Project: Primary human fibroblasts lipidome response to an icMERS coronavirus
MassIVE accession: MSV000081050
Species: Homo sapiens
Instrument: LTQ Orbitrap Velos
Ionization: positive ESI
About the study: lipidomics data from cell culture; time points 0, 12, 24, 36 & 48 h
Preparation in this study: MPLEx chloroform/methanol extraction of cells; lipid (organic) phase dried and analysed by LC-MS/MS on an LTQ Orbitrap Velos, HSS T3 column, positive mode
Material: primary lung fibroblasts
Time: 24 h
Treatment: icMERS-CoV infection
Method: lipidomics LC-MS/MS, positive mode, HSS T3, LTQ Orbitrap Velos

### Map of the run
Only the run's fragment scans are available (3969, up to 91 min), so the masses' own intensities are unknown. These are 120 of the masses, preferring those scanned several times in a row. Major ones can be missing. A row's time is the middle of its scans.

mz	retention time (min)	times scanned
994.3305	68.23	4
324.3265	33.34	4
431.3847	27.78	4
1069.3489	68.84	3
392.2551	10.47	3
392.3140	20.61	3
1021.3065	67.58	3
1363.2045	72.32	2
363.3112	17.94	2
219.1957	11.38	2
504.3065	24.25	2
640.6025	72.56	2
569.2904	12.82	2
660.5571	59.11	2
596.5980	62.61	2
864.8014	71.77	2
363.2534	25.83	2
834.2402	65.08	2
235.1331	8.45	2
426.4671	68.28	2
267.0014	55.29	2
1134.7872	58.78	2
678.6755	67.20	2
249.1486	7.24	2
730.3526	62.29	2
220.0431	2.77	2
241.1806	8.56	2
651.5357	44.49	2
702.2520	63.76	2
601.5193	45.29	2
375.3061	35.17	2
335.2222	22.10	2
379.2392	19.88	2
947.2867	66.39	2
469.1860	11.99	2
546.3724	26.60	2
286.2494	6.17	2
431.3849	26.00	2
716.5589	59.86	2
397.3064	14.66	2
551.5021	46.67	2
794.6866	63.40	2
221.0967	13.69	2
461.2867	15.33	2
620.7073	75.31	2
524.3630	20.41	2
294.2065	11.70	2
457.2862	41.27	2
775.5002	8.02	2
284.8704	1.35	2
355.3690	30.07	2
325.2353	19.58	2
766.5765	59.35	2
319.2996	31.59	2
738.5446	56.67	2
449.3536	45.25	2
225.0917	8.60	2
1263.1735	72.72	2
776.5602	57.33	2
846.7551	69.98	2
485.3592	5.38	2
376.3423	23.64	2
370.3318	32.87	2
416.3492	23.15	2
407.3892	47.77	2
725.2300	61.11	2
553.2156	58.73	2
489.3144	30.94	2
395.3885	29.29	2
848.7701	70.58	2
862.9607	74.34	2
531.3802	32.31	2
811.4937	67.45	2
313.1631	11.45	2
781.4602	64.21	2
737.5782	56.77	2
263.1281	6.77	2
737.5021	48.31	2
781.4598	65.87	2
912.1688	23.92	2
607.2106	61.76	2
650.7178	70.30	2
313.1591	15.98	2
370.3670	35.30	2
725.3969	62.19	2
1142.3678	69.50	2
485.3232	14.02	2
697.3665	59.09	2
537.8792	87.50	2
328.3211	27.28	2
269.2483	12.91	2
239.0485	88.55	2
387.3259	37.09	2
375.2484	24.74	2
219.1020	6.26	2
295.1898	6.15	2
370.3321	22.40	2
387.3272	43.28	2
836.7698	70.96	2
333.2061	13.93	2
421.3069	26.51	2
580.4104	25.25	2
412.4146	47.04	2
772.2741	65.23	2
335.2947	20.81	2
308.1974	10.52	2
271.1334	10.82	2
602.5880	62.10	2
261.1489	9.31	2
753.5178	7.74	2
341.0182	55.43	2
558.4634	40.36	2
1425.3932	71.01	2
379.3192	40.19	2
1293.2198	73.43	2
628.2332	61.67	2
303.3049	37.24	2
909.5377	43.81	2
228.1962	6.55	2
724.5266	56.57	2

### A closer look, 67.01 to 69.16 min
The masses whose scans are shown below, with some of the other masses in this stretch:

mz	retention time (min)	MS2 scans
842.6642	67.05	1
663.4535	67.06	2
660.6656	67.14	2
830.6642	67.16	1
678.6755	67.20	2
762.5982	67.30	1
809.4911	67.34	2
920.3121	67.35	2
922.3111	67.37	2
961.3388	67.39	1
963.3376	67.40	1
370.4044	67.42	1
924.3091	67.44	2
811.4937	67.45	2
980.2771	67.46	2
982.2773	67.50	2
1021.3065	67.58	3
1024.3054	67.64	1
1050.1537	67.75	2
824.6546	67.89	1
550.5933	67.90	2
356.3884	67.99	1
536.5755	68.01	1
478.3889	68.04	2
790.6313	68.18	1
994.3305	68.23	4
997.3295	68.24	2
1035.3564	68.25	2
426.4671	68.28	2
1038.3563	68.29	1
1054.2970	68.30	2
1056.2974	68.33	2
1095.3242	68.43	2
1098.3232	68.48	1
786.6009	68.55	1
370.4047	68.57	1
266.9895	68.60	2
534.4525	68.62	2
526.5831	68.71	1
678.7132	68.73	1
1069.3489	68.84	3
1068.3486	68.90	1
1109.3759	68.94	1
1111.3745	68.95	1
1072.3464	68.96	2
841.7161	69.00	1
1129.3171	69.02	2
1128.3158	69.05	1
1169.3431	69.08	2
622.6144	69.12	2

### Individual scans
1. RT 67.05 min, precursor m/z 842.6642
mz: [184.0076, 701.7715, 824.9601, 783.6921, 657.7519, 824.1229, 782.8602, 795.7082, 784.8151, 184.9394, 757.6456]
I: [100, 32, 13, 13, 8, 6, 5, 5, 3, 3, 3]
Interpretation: Best ion formula, uncertain: C48H93NO8P+. Estimated probability 0.59.

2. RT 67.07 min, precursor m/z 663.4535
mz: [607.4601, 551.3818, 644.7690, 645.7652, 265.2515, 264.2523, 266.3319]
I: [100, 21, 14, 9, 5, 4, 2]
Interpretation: Ion formula C42H64O4P+; adduct and structure open. This scan alone may not settle the call.

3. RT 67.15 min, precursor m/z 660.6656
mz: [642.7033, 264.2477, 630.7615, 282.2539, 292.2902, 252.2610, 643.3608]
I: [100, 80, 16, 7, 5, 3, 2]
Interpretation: Best ion formula, uncertain: C44H86NO2+. This scan alone may not settle the call. Much of the strong signal is not assigned to this ion.

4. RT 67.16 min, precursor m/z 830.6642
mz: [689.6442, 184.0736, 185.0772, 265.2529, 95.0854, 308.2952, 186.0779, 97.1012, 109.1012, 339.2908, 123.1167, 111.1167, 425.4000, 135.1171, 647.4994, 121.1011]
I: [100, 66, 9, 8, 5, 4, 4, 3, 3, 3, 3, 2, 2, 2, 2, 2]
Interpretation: Ion formula C47H93NO8P+; adduct and structure open. Estimated probability 0.97. Likely class: Glycerophospholipids.
Peaks: 95.0854 C7H11+; 184.0736 C5H15NO4P+; 265.2529 C18H33O+; 308.2952 C20H38NO+; 689.6442 C45H85O4+

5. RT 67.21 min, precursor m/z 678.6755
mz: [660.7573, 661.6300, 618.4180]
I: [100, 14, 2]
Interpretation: Best ion formula, uncertain: C44H88NO3+. This scan alone may not settle the call. Much of the strong signal is not assigned to this ion.

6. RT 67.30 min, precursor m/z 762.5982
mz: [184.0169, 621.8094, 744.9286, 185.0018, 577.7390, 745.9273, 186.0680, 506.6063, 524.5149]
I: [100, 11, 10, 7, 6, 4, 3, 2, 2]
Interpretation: Tentatively the lipid PC 34:0 (C42H84NO8P, [M+H]+). This scan alone may not settle the call. Estimated probability 0.62.
Peaks: 184.0169 C7H7NO3P+

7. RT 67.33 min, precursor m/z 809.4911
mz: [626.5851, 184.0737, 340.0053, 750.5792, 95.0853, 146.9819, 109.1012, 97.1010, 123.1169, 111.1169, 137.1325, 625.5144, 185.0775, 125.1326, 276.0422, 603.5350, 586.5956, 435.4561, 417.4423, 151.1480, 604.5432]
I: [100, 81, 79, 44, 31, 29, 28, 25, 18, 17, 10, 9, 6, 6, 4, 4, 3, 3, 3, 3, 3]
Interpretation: Small ions: 137.1325 C10H17+, 125.1326 C9H17+, 123.1169 C9H15+, 111.1169 C8H15+, 109.1012 C8H13+, 97.1010 C7H13+, 95.0853 C7H11+.

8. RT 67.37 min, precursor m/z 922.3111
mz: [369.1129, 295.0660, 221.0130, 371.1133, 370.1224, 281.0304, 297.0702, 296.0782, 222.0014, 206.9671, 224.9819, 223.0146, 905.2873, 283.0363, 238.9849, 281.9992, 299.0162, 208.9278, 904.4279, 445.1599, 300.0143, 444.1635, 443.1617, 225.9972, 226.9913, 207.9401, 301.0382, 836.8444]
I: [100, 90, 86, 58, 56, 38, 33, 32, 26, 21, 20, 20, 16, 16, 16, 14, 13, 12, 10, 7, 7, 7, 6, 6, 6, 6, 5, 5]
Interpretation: Reads as siloxane background ion. This scan alone may not settle the call. Estimated probability 0.93.

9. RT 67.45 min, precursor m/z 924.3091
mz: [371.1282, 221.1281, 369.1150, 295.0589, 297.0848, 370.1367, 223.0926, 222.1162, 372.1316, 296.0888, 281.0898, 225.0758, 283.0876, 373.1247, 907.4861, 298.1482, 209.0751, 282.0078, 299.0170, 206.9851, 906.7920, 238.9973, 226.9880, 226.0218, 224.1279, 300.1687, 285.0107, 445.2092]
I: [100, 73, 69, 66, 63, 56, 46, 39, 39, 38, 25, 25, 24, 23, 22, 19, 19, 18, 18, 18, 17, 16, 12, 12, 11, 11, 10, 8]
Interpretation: Reads as siloxane background ion. This scan alone may not settle the call. Estimated probability 0.93.

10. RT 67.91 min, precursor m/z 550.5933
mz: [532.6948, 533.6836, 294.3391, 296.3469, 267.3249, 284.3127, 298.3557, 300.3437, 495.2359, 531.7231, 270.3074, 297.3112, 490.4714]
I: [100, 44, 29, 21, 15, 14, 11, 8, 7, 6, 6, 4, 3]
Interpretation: Reads as inorganic or metal-containing ion. Estimated probability 0.80.

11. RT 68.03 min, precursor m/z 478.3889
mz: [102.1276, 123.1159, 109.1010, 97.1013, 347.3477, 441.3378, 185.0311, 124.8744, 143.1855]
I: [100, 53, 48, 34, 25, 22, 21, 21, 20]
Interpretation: Best ion formula, uncertain: C29H52NO4+. Estimated probability 0.85.
Peaks: 97.1013 C7H13+; 102.1276 C6H16N+; 109.1010 C8H13+; 123.1159 C9H15+

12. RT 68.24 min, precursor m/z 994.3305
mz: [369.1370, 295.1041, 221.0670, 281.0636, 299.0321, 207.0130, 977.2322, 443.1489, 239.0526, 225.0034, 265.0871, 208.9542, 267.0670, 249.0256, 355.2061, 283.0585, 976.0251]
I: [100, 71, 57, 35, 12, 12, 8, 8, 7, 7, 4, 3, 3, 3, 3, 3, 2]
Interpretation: Reads as siloxane background ion. This scan alone may not settle the call. Estimated probability 0.93.

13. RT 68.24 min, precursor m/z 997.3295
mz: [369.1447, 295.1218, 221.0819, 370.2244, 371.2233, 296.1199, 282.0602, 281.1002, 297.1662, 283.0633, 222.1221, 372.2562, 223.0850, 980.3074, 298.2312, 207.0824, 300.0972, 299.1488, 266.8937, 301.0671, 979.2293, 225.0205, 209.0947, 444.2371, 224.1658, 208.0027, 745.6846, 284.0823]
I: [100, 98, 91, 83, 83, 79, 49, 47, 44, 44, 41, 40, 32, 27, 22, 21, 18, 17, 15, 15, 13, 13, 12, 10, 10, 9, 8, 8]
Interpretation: Reads as siloxane background ion. This scan alone may not settle the call. Estimated probability 0.93.

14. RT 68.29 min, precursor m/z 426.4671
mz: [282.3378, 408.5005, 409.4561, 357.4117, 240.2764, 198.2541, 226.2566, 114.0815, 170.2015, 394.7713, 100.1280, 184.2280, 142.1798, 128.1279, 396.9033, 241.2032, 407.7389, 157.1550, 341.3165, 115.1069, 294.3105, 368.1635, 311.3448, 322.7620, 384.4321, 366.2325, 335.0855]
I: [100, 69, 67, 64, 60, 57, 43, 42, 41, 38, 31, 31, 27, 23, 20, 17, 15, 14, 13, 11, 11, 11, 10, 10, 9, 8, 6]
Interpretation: Ion formula C28H60NO+; adduct and structure open. This scan alone may not settle the call.

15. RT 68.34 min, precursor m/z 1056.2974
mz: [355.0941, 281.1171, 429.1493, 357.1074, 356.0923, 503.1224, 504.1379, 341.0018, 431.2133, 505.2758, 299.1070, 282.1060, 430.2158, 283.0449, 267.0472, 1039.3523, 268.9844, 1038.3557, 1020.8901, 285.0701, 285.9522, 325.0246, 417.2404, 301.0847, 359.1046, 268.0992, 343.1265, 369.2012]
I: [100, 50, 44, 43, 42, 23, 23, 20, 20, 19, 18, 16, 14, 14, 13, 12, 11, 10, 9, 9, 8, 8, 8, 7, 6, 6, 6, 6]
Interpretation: Reads as siloxane background ion. This scan alone may not settle the call. Estimated probability 0.93.

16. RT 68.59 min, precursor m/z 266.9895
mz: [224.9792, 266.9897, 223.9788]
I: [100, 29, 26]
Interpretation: Reads as inorganic or metal-containing ion. Estimated probability 0.80.

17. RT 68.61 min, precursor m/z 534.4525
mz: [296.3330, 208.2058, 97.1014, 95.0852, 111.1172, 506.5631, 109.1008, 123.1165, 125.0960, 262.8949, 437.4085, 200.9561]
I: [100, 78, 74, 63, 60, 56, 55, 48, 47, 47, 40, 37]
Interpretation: Best ion formula, uncertain: C33H60NO4+. Estimated probability 0.79.
Peaks: 95.0852 C7H11+; 97.1014 C7H13+; 109.1008 C8H13+; 111.1172 C8H15+; 123.1165 C9H15+; 125.0960 C8H13O+; 208.2058 C14H26N+

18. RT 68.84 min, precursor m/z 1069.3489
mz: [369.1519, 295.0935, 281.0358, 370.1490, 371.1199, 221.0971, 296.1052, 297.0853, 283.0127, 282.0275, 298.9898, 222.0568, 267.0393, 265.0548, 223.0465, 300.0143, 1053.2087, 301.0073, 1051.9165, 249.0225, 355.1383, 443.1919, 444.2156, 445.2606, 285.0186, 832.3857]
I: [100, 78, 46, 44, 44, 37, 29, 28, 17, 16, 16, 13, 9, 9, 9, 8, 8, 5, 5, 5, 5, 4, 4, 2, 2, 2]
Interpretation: Reads as siloxane background ion. This scan alone may not settle the call. Estimated probability 0.93.

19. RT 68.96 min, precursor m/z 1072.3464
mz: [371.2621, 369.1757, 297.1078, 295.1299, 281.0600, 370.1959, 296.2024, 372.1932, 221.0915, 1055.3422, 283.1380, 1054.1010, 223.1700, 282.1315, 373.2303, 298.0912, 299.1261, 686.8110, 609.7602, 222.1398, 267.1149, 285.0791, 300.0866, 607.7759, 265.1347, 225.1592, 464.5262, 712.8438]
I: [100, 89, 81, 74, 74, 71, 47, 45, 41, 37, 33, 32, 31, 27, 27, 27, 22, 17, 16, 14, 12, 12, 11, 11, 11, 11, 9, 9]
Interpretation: Reads as siloxane background ion. This scan alone may not settle the call. Estimated probability 0.93.

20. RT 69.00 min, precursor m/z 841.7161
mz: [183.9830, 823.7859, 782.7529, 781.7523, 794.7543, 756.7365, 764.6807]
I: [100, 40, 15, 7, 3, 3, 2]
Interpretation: Ion formula C49H98N2O6P+; adduct and structure open. This scan alone may not settle the call. Much of the strong signal is not assigned to this ion.

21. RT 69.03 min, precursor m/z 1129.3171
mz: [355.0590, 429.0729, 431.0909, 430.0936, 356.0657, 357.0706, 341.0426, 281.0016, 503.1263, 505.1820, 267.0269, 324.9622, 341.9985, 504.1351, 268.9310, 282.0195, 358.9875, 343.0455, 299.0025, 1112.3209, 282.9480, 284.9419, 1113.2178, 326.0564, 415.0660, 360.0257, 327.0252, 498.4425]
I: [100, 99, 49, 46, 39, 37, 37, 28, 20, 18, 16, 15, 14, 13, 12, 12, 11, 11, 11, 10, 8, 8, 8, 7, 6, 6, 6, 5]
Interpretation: Reads as siloxane background ion. This scan alone may not settle the call. Estimated probability 0.93.

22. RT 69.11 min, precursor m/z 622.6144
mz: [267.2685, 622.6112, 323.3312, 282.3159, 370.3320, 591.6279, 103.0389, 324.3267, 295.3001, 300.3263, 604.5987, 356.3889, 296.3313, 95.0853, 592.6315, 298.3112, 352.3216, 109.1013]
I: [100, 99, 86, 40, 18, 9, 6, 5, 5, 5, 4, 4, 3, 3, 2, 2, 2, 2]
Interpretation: Best ion formula, uncertain: C40H80NO3+. This scan alone may not settle the call. Estimated probability 0.72.
Peaks: 103.0389 C4H7O3+; 267.2685 C18H35O+; 282.3159 C19H40N+; 295.3001 C20H39O+; 300.3263 C19H42NO+; 323.3312 C22H43O+; 324.3267 C21H42NO+; 356.3889 C23H50NO+; 370.3320 C22H44NO3+; 622.6112 C40H80NO3+ (precursor)

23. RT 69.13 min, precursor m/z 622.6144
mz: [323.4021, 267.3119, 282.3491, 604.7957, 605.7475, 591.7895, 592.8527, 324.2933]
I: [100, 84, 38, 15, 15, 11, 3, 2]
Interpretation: Best ion formula, uncertain: C40H80NO3+. This scan alone may not settle the call. Much of the strong signal is not assigned to this ion.

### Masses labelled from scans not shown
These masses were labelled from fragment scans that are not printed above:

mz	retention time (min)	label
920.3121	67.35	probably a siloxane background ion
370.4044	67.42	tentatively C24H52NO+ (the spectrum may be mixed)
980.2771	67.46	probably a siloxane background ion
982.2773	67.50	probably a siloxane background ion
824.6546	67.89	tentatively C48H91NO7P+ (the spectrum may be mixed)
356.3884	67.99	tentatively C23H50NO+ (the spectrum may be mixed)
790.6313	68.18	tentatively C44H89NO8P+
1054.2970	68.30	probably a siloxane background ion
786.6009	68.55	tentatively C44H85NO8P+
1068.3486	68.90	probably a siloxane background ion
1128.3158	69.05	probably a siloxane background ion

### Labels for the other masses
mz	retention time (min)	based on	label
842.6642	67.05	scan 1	tentatively C48H93NO8P+
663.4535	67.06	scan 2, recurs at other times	probably C42H64O4P+ (perhaps background, or a peak's tail)
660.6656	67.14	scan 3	tentatively C44H86NO2+ (the spectrum may be mixed)
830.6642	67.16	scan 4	C47H93NO8P+
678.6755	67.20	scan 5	tentatively C44H88NO3+ (the spectrum may be mixed)
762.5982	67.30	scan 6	tentatively PC 34:0, C42H84NO8P [M+H]+
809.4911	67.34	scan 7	unlabelled
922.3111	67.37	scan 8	probably a siloxane background ion
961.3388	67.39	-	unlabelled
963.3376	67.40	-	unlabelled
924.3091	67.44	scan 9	probably a siloxane background ion
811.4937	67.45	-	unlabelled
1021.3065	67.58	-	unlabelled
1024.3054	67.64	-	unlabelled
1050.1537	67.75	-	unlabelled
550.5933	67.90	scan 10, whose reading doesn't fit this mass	unlabelled
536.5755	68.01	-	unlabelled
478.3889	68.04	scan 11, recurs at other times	tentatively C29H52NO4+ (perhaps background, or a peak's tail)
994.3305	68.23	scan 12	probably a siloxane background ion
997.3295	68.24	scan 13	probably a siloxane background ion
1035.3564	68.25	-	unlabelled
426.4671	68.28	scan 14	probably C28H60NO+
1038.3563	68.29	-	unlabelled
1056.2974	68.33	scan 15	probably a siloxane background ion
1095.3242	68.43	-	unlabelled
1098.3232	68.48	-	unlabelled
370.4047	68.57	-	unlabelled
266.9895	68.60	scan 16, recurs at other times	probably an inorganic or metal-containing ion (perhaps background, or a peak's tail)
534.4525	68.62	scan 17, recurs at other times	tentatively C33H60NO4+ (perhaps background, or a peak's tail)
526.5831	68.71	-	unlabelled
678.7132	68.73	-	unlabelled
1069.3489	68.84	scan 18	probably a siloxane background ion
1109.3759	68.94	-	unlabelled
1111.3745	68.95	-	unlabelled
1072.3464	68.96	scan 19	probably a siloxane background ion
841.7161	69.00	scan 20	probably C49H98N2O6P+ (the spectrum may be mixed)
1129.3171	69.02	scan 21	probably a siloxane background ion
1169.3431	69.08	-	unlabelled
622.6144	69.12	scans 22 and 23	tentatively C40H80NO3+